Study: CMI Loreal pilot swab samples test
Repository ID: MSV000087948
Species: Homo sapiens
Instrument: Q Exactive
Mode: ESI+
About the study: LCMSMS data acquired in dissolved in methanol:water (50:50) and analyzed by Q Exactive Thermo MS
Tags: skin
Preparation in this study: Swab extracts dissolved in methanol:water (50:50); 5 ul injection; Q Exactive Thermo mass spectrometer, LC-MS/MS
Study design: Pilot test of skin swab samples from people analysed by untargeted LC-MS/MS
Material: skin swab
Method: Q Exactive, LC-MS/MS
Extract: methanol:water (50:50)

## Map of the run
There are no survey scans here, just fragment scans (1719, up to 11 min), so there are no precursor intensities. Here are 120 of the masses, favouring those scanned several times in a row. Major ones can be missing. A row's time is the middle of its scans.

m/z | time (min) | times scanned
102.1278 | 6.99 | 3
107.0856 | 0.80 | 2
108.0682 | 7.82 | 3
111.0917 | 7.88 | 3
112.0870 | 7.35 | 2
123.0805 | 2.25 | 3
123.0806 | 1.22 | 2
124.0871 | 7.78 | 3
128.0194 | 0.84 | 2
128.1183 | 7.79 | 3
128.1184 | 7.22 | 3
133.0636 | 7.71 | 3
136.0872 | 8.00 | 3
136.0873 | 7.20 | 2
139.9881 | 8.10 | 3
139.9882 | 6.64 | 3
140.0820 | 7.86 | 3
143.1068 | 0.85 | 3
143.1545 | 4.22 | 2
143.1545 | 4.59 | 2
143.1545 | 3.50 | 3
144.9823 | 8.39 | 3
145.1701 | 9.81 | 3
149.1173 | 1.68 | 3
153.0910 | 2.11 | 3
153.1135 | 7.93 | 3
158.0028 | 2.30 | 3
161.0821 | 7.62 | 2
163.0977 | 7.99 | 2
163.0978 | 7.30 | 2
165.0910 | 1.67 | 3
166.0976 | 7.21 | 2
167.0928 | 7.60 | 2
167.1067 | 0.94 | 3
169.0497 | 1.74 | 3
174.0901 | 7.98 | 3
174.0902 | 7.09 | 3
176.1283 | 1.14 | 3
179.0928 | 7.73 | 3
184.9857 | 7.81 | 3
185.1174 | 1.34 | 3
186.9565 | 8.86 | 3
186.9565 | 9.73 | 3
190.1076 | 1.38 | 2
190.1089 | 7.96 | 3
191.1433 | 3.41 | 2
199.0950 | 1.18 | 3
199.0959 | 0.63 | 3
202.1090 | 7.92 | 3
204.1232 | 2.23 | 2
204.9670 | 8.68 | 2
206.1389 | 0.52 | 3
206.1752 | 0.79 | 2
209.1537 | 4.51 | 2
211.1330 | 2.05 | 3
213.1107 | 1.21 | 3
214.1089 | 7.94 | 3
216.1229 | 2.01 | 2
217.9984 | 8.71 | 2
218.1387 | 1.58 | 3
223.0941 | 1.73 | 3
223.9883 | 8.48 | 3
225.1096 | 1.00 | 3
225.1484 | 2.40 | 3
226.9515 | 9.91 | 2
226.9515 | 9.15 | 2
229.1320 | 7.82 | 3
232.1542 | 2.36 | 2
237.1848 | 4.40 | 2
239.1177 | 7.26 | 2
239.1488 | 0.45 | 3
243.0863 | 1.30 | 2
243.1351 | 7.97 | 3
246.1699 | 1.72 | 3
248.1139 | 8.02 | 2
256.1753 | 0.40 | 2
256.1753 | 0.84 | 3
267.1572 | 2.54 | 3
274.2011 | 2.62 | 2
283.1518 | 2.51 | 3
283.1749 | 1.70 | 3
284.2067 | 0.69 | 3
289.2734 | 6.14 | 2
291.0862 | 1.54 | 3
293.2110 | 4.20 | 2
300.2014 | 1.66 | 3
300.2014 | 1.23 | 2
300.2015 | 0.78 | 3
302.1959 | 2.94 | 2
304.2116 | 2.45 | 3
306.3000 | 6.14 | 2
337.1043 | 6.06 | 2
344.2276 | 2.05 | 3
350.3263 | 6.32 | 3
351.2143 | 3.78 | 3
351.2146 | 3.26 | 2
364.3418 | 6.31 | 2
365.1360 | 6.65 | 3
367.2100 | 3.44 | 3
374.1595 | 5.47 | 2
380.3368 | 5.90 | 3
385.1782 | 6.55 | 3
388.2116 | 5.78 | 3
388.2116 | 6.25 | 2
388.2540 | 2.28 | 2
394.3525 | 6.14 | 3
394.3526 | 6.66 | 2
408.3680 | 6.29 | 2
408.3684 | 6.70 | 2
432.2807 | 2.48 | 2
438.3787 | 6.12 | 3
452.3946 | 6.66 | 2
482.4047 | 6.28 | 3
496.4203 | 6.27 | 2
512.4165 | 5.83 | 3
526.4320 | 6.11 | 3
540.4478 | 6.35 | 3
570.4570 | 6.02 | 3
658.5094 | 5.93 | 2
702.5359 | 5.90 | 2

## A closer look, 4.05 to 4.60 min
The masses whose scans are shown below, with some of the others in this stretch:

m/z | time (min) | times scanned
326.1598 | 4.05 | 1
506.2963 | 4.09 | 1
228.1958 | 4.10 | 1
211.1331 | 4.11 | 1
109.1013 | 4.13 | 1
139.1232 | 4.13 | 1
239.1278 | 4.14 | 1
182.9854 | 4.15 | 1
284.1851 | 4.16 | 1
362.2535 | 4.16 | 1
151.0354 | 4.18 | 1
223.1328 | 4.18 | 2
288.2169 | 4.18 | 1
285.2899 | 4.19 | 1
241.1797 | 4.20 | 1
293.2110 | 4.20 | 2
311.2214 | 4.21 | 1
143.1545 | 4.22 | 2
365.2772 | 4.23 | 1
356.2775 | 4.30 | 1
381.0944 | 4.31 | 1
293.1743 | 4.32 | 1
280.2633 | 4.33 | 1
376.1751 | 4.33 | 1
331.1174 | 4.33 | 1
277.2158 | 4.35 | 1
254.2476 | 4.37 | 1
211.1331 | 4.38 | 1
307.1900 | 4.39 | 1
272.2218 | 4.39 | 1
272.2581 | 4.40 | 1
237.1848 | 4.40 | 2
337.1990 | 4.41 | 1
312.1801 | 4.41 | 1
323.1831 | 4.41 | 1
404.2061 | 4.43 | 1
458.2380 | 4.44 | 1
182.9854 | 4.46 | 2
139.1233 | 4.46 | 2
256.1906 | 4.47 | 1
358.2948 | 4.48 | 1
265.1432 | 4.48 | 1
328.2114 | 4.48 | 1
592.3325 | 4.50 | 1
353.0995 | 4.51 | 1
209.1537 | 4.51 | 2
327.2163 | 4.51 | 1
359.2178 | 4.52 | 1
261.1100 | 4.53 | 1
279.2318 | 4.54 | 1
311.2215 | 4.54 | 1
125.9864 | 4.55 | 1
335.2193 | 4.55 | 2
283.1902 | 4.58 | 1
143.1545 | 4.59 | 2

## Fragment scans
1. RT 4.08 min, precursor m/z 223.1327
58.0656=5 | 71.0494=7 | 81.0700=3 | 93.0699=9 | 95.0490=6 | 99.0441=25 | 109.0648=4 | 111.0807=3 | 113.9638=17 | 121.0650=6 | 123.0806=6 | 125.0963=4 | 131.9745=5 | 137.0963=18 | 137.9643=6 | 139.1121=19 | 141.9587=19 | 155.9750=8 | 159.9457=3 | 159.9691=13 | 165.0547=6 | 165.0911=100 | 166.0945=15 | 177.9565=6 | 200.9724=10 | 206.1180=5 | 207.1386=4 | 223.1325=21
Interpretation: Likely formula C13H18O3 ([M+H]+, ion C13H19O3+).
Assigned peaks:
  m/z 71.0494 C4H7O+ loss of C9H12O2
  m/z 93.0699 C7H9+ loss of C6H10O3
  m/z 95.0490 C6H7O+ loss of C7H12O2
  m/z 99.0441 C5H7O2+ loss of C8H12O
  m/z 109.0648 C7H9O+ loss of C6H10O2
  m/z 121.0650 C8H9O+ loss of C5H10O2
  m/z 123.0806 C8H11O+ loss of C5H8O2
  m/z 137.0963 C9H13O+ loss of C4H6O2
  m/z 139.1121 C9H15O+ loss of C4H4O2
  m/z 165.0547 C9H9O3+ loss of C4H10
  m/z 165.0911 C10H13O2+ loss of C3H6O
  m/z 223.1325 C13H19O3+ precursor

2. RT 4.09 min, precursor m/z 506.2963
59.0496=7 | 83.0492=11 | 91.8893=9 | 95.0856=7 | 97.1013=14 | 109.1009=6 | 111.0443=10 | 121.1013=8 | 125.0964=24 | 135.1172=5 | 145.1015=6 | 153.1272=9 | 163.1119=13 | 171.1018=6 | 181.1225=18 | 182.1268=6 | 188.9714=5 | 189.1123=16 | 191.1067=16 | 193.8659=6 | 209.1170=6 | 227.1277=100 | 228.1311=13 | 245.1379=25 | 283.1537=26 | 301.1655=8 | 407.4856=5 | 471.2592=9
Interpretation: Likely formula C24H40O10 ([M+NH4]+, ion C24H44NO10+).
Assigned peaks:
  m/z 59.0496 C3H7O+
  m/z 83.0492 C5H7O+
  m/z 95.0856 C7H11+
  m/z 97.1013 C7H13+
  m/z 109.1009 C8H13+
  m/z 111.0443 C6H7O2+
  m/z 121.1013 C9H13+
  m/z 125.0964 C8H13O+
  m/z 135.1172 C10H15+
  m/z 145.1015 C11H13+
  m/z 153.1272 C10H17O+
  m/z 163.1119 C11H15O+
  m/z 171.1018 C9H15O3+
  m/z 181.1225 C11H17O2+
  m/z 189.1123 C9H17O4+
  m/z 191.1067 C12H15O2+
  m/z 209.1170 C12H17O3+
  m/z 227.1277 C12H19O4+
  m/z 245.1379 C12H21O5+
  m/z 283.1537 C15H23O5+
  m/z 301.1655 C15H25O6+
  m/z 471.2592 C24H39O9+ loss of H2O + NH3

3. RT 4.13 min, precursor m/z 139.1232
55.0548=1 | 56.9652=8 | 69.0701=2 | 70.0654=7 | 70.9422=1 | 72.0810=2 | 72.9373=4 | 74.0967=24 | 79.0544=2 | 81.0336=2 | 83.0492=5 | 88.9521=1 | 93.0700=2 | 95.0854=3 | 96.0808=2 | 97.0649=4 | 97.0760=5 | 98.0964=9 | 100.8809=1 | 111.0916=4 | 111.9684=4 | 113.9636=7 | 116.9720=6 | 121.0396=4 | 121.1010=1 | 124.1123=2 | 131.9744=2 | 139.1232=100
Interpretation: Tentative composition C8H15N2+. The call may need more than this one scan.
Assigned peaks:
  m/z 55.0548 C4H7+ loss of C4H8N2
  m/z 69.0701 C5H9+ loss of C3H6N2
  m/z 70.0654 C4H8N+ loss of C4H7N
  m/z 72.0810 C4H10N+ loss of C4H5N
  m/z 74.0967 C4H12N+ loss of C4H3N
  m/z 79.0544 C6H7+ loss of C2H8N2
  m/z 93.0700 C7H9+ loss of CH6N2
  m/z 95.0854 C7H11+ loss of CH4N2
  m/z 96.0808 C6H10N+ loss of C2H5N
  m/z 97.0760 C5H9N2+ loss of C3H6
  m/z 98.0964 C6H12N+ loss of C2H3N
  m/z 111.0916 C6H11N2+ loss of C2H4
  m/z 139.1232 C8H15N2+ precursor

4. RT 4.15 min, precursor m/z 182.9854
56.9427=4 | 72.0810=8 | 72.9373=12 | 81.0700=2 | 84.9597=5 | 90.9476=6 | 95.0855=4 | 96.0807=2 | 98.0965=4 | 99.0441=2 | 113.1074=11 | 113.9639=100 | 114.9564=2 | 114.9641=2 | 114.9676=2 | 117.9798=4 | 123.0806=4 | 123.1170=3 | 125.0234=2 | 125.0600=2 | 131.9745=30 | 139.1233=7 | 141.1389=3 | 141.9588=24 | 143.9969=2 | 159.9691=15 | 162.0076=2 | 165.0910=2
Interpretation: Reads as inorganic or metal-containing ion.

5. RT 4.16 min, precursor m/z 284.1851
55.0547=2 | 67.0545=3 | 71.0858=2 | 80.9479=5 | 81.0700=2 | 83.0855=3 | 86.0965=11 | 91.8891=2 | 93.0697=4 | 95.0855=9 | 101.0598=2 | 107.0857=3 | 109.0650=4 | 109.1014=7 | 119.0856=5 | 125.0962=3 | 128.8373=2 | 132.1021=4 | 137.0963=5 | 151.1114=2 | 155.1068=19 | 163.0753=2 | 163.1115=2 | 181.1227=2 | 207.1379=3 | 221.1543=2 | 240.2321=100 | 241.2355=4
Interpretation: Tentative composition C15H26NO4+. Another ion of the same compound would help confirm this. Much of the strong signal is not assigned to this ion.

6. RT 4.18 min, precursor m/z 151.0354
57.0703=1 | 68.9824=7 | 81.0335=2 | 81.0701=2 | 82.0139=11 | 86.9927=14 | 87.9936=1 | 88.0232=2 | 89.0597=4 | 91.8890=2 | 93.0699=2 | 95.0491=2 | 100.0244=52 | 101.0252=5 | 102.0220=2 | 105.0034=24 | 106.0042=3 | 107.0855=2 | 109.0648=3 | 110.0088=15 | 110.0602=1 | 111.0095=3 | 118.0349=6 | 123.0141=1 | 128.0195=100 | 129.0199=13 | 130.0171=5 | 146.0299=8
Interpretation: Reads as magnesium adduct ion (MgC5H7N2O2+).

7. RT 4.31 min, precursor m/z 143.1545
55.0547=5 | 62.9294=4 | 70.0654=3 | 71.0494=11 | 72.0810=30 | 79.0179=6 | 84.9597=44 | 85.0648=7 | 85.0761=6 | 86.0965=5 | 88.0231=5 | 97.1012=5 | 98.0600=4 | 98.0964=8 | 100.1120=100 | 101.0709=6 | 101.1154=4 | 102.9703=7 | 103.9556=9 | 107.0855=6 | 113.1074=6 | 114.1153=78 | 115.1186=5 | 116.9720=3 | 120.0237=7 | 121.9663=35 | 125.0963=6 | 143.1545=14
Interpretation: Likely formula C8H18N2 ([M+H]+, ion C8H19N2+).
Assigned peaks:
  m/z 55.0547 C4H7+ loss of C4H12N2
  m/z 72.0810 C4H10N+ loss of C4H9N
  m/z 85.0761 C4H9N2+ loss of C4H10
  m/z 86.0965 C5H12N+ loss of C3H7N
  m/z 97.1012 C7H13+ loss of CH6N2
  m/z 98.0964 C6H12N+ loss of C2H7N
  m/z 100.1120 C6H14N+ loss of C2H5N
  m/z 113.1074 C6H13N2+ loss of C2H6
  m/z 143.1545 C8H19N2+ precursor

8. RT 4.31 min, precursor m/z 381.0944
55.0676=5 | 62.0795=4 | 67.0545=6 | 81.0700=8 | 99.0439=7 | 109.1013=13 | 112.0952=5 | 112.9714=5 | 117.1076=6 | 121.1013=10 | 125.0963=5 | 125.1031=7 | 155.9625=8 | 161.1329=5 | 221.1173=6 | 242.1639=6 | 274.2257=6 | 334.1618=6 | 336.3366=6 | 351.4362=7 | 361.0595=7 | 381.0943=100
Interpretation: Tentative composition C19H18NaO7+.

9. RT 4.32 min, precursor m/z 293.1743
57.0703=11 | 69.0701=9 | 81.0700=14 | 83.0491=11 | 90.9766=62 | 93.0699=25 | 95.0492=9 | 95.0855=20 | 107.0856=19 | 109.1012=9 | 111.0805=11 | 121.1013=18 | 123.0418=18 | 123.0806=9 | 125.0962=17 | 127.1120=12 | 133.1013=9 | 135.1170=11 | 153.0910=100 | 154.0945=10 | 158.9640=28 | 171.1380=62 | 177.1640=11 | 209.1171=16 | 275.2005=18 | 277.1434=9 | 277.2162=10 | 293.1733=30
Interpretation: Likely formula C17H24O4 ([M+H]+, ion C17H25O4+).
Structure candidates for C17H24O4 [M+H]+, most likely first:
  CC1(C)CC(=O)C(CC2=C(O)CC(C)(C)CC2=O)C(=O)C1, p=39%
  other, p=61%
Assigned peaks:
  m/z 57.0703 C4H9+
  m/z 69.0701 C5H9+
  m/z 81.0700 C6H9+
  m/z 83.0491 C5H7O+
  m/z 93.0699 C7H9+
  m/z 95.0492 C6H7O+ loss of C11H18O3
  m/z 95.0855 C7H11+ loss of C10H14O4
  m/z 107.0856 C8H11+ loss of C9H14O4
  m/z 109.1012 C8H13+ loss of C9H12O4
  m/z 111.0805 C7H11O+ loss of C10H14O3
  m/z 121.1013 C9H13+ loss of C8H12O4
  m/z 123.0806 C8H11O+ loss of C9H14O3
  m/z 125.0962 C8H13O+ loss of C9H12O3
  m/z 127.1120 C8H15O+ loss of C9H10O3
  m/z 133.1013 C10H13+ loss of C7H12O4
  m/z 135.1170 C10H15+ loss of C7H10O4
  m/z 153.0910 C9H13O2+ loss of C8H12O2
  m/z 171.1380 C10H19O2+ loss of C7H6O2
  m/z 177.1640 C13H21+ loss of C4H4O4
  m/z 209.1171 C12H17O3+ loss of C5H8O
  m/z 277.1434 C16H21O4+ loss of CH4
  m/z 293.1733 C17H25O4+ precursor

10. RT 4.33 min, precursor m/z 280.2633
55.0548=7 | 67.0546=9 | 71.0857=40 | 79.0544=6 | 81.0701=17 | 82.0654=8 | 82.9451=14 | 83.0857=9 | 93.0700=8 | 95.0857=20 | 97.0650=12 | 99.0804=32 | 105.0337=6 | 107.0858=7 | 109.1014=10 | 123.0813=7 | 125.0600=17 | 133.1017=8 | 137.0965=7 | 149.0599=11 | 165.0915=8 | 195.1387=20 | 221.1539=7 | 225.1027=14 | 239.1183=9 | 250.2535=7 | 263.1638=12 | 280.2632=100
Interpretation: Likely formula C18H33NO ([M+H]+, ion C18H34NO+).
Assigned peaks:
  m/z 55.0548 C4H7+
  m/z 67.0546 C5H7+
  m/z 71.0857 C5H11+
  m/z 79.0544 C6H7+
  m/z 81.0701 C6H9+ loss of C12H25NO
  m/z 82.0654 C5H8N+ loss of C13H26O
  m/z 83.0857 C6H11+ loss of C12H23NO
  m/z 93.0700 C7H9+ loss of C11H25NO
  m/z 95.0857 C7H11+ loss of C11H23NO
  m/z 97.0650 C6H9O+ loss of C12H25N
  m/z 99.0804 C6H11O+ loss of C12H23N
  m/z 107.0858 C8H11+ loss of C10H23NO
  m/z 109.1014 C8H13+ loss of C10H21NO
  m/z 123.0813 C8H11O+ loss of C10H23N
  m/z 133.1017 C10H13+
  m/z 137.0965 C9H13O+ loss of C9H21N
  m/z 250.2535 C17H32N+ loss of CH2O
  m/z 280.2632 C18H34NO+ precursor

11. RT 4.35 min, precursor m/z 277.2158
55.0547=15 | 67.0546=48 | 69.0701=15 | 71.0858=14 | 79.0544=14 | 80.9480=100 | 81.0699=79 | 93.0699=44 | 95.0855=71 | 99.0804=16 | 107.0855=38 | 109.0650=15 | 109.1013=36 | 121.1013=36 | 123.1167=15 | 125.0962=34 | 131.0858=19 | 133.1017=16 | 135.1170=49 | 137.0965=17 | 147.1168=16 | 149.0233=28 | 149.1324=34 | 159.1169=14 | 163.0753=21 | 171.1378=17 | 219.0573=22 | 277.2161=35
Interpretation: Composition C18H29O2+; not identified further.
Assigned peaks:
  m/z 55.0547 C4H7+
  m/z 67.0546 C5H7+
  m/z 69.0701 C5H9+
  m/z 71.0858 C5H11+
  m/z 79.0544 C6H7+ loss of C12H22O2
  m/z 81.0699 C6H9+ loss of C12H20O2
  m/z 93.0699 C7H9+ loss of C11H20O2
  m/z 95.0855 C7H11+ loss of C11H18O2
  m/z 99.0804 C6H11O+ loss of C12H18O
  m/z 107.0855 C8H11+ loss of C10H18O2
  m/z 109.0650 C7H9O+ loss of C11H20O
  m/z 109.1013 C8H13+ loss of C10H16O2
  m/z 121.1013 C9H13+ loss of C9H16O2
  m/z 123.1167 C9H15+ loss of C9H14O2
  m/z 125.0962 C8H13O+ loss of C10H16O
  m/z 131.0858 C10H11+ loss of C8H18O2
  m/z 133.1017 C10H13+ loss of C8H16O2
  m/z 135.1170 C10H15+ loss of C8H14O2
  m/z 137.0965 C9H13O+ loss of C9H16O
  m/z 147.1168 C11H15+ loss of C7H14O2
  m/z 149.1324 C11H17+ loss of C7H12O2
  m/z 159.1169 C12H15+ loss of C6H14O2
  m/z 163.0753 C10H11O2+ loss of C8H18
  m/z 171.1378 C10H19O2+ loss of C8H10
  m/z 277.2161 C18H29O2+ precursor

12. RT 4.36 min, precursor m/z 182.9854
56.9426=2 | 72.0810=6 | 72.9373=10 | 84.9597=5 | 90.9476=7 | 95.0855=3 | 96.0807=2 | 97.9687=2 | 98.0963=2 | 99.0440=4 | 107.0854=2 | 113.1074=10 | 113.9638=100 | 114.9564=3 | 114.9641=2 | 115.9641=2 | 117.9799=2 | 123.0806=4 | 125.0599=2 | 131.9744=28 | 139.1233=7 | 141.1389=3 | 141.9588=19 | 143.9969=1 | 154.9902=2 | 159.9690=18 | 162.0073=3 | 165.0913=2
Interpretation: Reads as inorganic or metal-containing ion.

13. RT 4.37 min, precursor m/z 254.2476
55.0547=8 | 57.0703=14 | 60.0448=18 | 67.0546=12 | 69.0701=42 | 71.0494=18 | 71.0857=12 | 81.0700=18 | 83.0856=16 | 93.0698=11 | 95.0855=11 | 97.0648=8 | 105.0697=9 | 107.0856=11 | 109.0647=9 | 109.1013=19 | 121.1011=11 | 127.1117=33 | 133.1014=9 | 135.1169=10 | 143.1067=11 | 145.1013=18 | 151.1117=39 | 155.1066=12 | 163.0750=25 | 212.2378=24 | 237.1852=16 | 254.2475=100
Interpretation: Composition C16H32NO+; not identified further.
Assigned peaks:
  m/z 55.0547 C4H7+ loss of C12H25NO
  m/z 57.0703 C4H9+ loss of C12H23NO
  m/z 60.0448 C2H6NO+ loss of C14H26
  m/z 67.0546 C5H7+ loss of C11H25NO
  m/z 69.0701 C5H9+ loss of C11H23NO
  m/z 71.0494 C4H7O+ loss of C12H25N
  m/z 71.0857 C5H11+ loss of C11H21NO
  m/z 81.0700 C6H9+ loss of C10H23NO
  m/z 83.0856 C6H11+ loss of C10H21NO
  m/z 93.0698 C7H9+
  m/z 95.0855 C7H11+ loss of C9H21NO
  m/z 97.0648 C6H9O+ loss of C10H23N
  m/z 105.0697 C8H9+
  m/z 107.0856 C8H11+
  m/z 109.0647 C7H9O+
  m/z 109.1013 C8H13+ loss of C8H19NO
  m/z 121.1011 C9H13+
  m/z 127.1117 C8H15O+ loss of C8H17N
  m/z 133.1014 C10H13+
  m/z 135.1169 C10H15+
  m/z 212.2378 C14H30N+ loss of C2H2O
  m/z 254.2475 C16H32NO+ precursor

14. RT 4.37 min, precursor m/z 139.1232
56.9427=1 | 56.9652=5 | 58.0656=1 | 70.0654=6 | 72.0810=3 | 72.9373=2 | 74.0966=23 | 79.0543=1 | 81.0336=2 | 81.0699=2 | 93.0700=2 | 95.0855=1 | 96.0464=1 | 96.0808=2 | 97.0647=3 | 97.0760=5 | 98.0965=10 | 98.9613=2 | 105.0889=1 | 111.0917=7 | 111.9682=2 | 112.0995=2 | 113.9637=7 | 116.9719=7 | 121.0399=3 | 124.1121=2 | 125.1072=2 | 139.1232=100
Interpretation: Tentative composition C8H15N2+. The call may need more than this one scan.
Assigned peaks:
  m/z 58.0656 C3H8N+ loss of C5H7N
  m/z 70.0654 C4H8N+ loss of C4H7N
  m/z 72.0810 C4H10N+ loss of C4H5N
  m/z 74.0966 C4H12N+ loss of C4H3N
  m/z 79.0543 C6H7+ loss of C2H8N2
  m/z 81.0699 C6H9+ loss of C2H6N2
  m/z 93.0700 C7H9+ loss of CH6N2
  m/z 95.0855 C7H11+ loss of CH4N2
  m/z 96.0808 C6H10N+ loss of C2H5N
  m/z 97.0760 C5H9N2+ loss of C3H6
  m/z 98.0965 C6H12N+ loss of C2H3N
  m/z 111.0917 C6H11N2+ loss of C2H4
  m/z 125.1072 C7H13N2+ loss of CH2
  m/z 139.1232 C8H15N2+ precursor

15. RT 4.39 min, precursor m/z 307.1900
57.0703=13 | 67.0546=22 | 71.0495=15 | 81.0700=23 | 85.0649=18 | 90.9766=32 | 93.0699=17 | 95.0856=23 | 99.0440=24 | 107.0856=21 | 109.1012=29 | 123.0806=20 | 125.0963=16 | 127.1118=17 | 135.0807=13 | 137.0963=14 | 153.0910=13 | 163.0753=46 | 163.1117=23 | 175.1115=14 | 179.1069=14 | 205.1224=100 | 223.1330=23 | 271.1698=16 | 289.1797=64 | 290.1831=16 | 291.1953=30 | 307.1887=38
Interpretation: Composition C18H27O4+; not identified further.
Assigned peaks:
  m/z 57.0703 C4H9+
  m/z 67.0546 C5H7+
  m/z 71.0495 C4H7O+
  m/z 81.0700 C6H9+
  m/z 85.0649 C5H9O+
  m/z 93.0699 C7H9+
  m/z 95.0856 C7H11+
  m/z 99.0440 C5H7O2+
  m/z 107.0856 C8H11+
  m/z 109.1012 C8H13+ loss of C10H14O4
  m/z 123.0806 C8H11O+ loss of C10H16O3
  m/z 125.0963 C8H13O+ loss of C10H14O3
  m/z 127.1118 C8H15O+ loss of C10H12O3
  m/z 135.0807 C9H11O+ loss of C9H16O3
  m/z 137.0963 C9H13O+ loss of C9H14O3
  m/z 153.0910 C9H13O2+ loss of C9H14O2
  m/z 163.0753 C10H11O2+ loss of C8H16O2
  m/z 163.1117 C11H15O+ loss of C7H12O3
  m/z 175.1115 C12H15O+ loss of C6H12O3
  m/z 179.1069 C11H15O2+ loss of C7H12O2
  m/z 205.1224 C13H17O2+ loss of C5H10O2
  m/z 223.1330 C13H19O3+ loss of C5H8O
  m/z 271.1698 C18H23O2+ loss of 2 H2O
  m/z 289.1797 C18H25O3+ loss of H2O
  m/z 307.1887 C18H27O4+ precursor

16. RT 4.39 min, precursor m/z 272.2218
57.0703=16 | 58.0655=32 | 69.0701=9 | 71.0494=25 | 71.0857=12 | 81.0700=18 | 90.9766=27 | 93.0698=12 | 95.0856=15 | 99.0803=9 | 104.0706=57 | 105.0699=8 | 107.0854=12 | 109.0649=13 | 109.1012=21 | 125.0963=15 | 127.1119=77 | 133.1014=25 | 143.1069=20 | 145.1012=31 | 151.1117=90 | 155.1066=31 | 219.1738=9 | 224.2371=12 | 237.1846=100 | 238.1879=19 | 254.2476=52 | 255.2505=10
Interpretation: Composition C15H30NO3+; not identified further.
Assigned peaks:
  m/z 57.0703 C4H9+
  m/z 69.0701 C5H9+
  m/z 71.0494 C4H7O+
  m/z 71.0857 C5H11+
  m/z 81.0700 C6H9+ loss of C9H21NO3
  m/z 93.0698 C7H9+
  m/z 95.0856 C7H11+ loss of C8H19NO3
  m/z 99.0803 C6H11O+ loss of C9H19NO2
  m/z 105.0699 C8H9+
  m/z 107.0854 C8H11+
  m/z 109.0649 C7H9O+
  m/z 109.1012 C8H13+ loss of C7H17NO3
  m/z 125.0963 C8H13O+ loss of C7H17NO2
  m/z 127.1119 C8H15O+ loss of C7H15NO2
  m/z 133.1014 C10H13+
  m/z 143.1069 C8H15O2+ loss of C7H15NO
  m/z 145.1012 C11H13+
  m/z 155.1066 C9H15O2+ loss of C6H15NO
  m/z 219.1738 C15H23O+ loss of 2 H2O + NH3
  m/z 237.1846 C15H25O2+ loss of H2O + NH3

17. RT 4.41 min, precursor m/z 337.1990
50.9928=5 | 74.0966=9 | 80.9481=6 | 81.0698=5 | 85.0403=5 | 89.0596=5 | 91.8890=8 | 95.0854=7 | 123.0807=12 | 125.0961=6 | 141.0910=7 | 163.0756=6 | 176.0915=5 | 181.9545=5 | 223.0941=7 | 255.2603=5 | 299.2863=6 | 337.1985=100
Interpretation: Likely formula C17H30O5 ([M+Na]+, ion C17H30NaO5+). Another ion of the same compound would help confirm this.
Assigned peaks:
  m/z 81.0698 C6H9+
  m/z 95.0854 C7H11+
  m/z 123.0807 C8H11O+
  m/z 125.0961 C8H13O+
  m/z 141.0910 C8H13O2+ loss of C9H17NaO3
  m/z 163.0756 C10H11O2+
  m/z 223.0941 C10H16NaO4+ loss of C7H14O
  m/z 337.1985 C17H30NaO5+ precursor

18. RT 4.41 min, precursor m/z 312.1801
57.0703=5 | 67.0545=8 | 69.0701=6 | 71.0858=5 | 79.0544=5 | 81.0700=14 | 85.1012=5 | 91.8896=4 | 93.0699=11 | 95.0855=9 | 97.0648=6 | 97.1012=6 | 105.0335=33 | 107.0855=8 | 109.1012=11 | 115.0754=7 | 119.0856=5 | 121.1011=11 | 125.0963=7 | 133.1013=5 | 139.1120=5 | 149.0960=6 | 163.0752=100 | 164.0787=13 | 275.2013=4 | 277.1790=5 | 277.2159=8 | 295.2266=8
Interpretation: Likely formula C16H22O5 ([M+NH4]+, ion C16H26NO5+).
Assigned peaks:
  m/z 57.0703 C4H9+
  m/z 67.0545 C5H7+
  m/z 69.0701 C5H9+
  m/z 71.0858 C5H11+
  m/z 79.0544 C6H7+
  m/z 81.0700 C6H9+
  m/z 85.1012 C6H13+
  m/z 93.0699 C7H9+
  m/z 95.0855 C7H11+
  m/z 97.0648 C6H9O+
  m/z 97.1012 C7H13+
  m/z 105.0335 C7H5O+
  m/z 107.0855 C8H11+
  m/z 109.1012 C8H13+
  m/z 115.0754 C6H11O2+ loss of C10H15NO3
  m/z 119.0856 C9H11+ loss of C7H15NO5
  m/z 121.1011 C9H13+ loss of C7H13NO5
  m/z 125.0963 C8H13O+ loss of C8H13NO4
  m/z 133.1013 C10H13+ loss of C6H13NO5
  m/z 139.1120 C9H15O+ loss of C7H11NO4
  m/z 149.0960 C10H13O+ loss of C6H13NO4
  m/z 163.0752 C10H11O2+ loss of C6H15NO3

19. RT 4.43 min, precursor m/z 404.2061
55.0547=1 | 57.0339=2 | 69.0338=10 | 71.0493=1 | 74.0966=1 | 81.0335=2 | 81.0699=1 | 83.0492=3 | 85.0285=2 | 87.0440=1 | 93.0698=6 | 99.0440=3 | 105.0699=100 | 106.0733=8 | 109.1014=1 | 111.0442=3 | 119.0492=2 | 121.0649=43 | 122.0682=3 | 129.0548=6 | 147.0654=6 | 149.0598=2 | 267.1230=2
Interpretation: Likely formula C22H26O6 ([M+NH4]+, ion C22H30NO6+).
Structure candidates for C22H26O6 [M+NH4]+, most likely first:
  Cc1ccc(C2OC3COC(c4ccc(C)cc4)OC3C(C(O)CO)O2)cc1, p=47%
  Cc1ccc(C2OCC(C(O)C(O)C3COC(c4ccc(C)cc4)O3)O2)cc1, p=9%
  Cc1ccccc1C1OC2COC(c3ccccc3C)OC2C(C(O)CO)O1, p=4%
  Cc1ccc(C2OCC(C3OC(c4ccc(C)cc4)OC3C(O)CO)O2)cc1, p=3%
  other, p=37%
Assigned peaks:
  m/z 69.0338 C4H5O+
  m/z 93.0698 C7H9+
  m/z 105.0699 C8H9+
  m/z 121.0649 C8H9O+
  m/z 129.0548 C6H9O3+
  m/z 147.0654 C6H11O4+

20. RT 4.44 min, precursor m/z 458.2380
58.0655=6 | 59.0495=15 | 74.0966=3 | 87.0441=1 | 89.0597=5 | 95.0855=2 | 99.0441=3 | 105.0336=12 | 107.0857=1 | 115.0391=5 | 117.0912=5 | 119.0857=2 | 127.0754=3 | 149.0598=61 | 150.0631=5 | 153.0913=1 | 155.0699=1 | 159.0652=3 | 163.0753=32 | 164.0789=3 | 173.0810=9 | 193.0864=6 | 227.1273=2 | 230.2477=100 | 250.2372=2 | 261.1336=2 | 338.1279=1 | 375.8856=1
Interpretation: Composition C22H36NO9+; not identified further. Class: Benzene and substituted derivatives. This scan alone may not settle the call.
Assigned peaks:
  m/z 59.0495 C3H7O+
  m/z 89.0597 C4H9O2+
  m/z 105.0336 C7H5O+
  m/z 115.0391 C5H7O3+
  m/z 117.0912 C6H13O2+
  m/z 149.0598 C9H9O2+
  m/z 163.0753 C10H11O2+
  m/z 173.0810 C8H13O4+
  m/z 193.0864 C11H13O3+
  m/z 230.2477 C14H32NO+

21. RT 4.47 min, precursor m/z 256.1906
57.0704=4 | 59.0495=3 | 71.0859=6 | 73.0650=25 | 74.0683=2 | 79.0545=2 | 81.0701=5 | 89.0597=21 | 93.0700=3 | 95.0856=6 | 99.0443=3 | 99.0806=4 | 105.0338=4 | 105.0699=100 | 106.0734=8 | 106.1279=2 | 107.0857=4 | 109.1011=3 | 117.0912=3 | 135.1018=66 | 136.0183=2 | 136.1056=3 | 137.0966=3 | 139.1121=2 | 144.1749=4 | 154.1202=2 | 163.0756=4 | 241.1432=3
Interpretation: Likely formula C14H22O3 ([M+NH4]+, ion C14H26NO3+). Class: Benzene and substituted derivatives.
Structure candidates for C14H22O3 [M+NH4]+, most likely first:
  CCOCCOCCOC(C)c1ccccc1 (in silico), p=15%
  other, p=85%
Assigned peaks:
  m/z 71.0859 C5H11+ loss of C9H15NO3
  m/z 73.0650 C4H9O+ loss of C10H17NO2
  m/z 81.0701 C6H9+ loss of C8H17NO3
  m/z 95.0856 C7H11+ loss of C7H15NO3
  m/z 105.0338 C7H5O+
  m/z 105.0699 C8H9+
  m/z 135.1018 C6H15O3+ loss of C8H11N

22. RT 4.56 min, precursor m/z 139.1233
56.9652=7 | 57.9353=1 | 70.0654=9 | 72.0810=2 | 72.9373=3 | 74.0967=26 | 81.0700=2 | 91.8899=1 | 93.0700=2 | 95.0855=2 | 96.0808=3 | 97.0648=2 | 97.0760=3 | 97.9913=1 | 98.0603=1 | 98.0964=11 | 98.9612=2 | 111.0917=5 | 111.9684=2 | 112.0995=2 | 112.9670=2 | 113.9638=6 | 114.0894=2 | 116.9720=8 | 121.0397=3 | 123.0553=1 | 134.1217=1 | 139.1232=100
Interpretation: Tentative composition C8H15N2+. The call may need more than this one scan.
Assigned peaks:
  m/z 70.0654 C4H8N+ loss of C4H7N
  m/z 72.0810 C4H10N+ loss of C4H5N
  m/z 74.0967 C4H12N+ loss of C4H3N
  m/z 81.0700 C6H9+ loss of C2H6N2
  m/z 93.0700 C7H9+ loss of CH6N2
  m/z 95.0855 C7H11+ loss of CH4N2
  m/z 96.0808 C6H10N+ loss of C2H5N
  m/z 97.0760 C5H9N2+ loss of C3H6
  m/z 98.0964 C6H12N+ loss of C2H3N
  m/z 111.0917 C6H11N2+ loss of C2H4
  m/z 139.1232 C8H15N2+ precursor

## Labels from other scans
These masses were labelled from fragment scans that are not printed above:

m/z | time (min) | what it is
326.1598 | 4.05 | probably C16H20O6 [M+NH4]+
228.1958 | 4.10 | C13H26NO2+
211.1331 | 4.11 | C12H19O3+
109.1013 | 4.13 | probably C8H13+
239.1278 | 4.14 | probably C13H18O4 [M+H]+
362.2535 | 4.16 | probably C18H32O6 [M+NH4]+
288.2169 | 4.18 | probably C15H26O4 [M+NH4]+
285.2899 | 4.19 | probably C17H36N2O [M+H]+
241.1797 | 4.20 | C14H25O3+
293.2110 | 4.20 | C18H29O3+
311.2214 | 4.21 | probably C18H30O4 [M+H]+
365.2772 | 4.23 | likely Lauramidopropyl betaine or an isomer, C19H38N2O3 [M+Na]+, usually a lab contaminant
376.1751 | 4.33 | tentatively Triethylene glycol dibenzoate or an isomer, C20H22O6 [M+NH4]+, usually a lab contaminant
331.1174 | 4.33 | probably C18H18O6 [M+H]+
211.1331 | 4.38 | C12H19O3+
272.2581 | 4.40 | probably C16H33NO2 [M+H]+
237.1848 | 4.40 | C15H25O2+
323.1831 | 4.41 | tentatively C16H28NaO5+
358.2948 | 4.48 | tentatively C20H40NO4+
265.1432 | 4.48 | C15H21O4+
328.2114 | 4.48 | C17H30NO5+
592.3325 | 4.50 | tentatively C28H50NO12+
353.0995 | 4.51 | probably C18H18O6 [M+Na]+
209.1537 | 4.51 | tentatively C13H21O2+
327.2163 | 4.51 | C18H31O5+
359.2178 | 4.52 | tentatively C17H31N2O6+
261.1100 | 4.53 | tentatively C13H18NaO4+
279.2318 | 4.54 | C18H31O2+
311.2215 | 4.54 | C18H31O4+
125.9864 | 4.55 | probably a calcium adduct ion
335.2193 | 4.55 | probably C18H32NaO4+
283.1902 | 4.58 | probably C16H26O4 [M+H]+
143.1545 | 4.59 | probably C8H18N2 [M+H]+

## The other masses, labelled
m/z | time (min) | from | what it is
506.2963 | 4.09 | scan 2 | probably C24H40O10 [M+NH4]+
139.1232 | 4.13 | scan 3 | tentatively C8H15N2+
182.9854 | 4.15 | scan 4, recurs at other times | probably an inorganic or metal-containing ion (perhaps background, or a peak's tail)
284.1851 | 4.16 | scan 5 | tentatively C15H26NO4+ (the spectrum may be mixed)
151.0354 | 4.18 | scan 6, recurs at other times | probably a magnesium adduct ion (perhaps background, or a peak's tail)
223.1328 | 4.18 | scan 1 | probably C13H18O3 [M+H]+
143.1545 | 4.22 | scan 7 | probably C8H18N2 [M+H]+
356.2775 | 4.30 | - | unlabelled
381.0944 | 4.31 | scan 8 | tentatively C19H18NaO7+
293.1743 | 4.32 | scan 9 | probably C17H24O4 [M+H]+
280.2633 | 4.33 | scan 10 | probably C18H33NO [M+H]+
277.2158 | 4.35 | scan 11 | C18H29O2+
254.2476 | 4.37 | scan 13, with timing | probably [M+H-H2O]+ of the molecule that gives 272.2581 (C16H33NO2)
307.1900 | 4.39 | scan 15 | C18H27O4+
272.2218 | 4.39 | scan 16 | C15H30NO3+
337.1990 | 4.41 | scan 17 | probably C17H30O5 [M+Na]+
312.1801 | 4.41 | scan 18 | probably C16H22O5 [M+NH4]+
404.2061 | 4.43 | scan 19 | probably C22H26O6 [M+NH4]+
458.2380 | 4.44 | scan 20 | probably C22H36NO9+
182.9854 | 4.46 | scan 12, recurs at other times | probably an inorganic or metal-containing ion (perhaps background, or a peak's tail)
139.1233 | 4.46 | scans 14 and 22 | tentatively C8H15N2+
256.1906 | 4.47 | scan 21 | probably C14H22O3 [M+NH4]+

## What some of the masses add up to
- At 4.40 min, 2 masses probably come from one molecule, C16H33NO2: 272.2581 [M+H]+ and 254.2476 [M+H-H2O]+.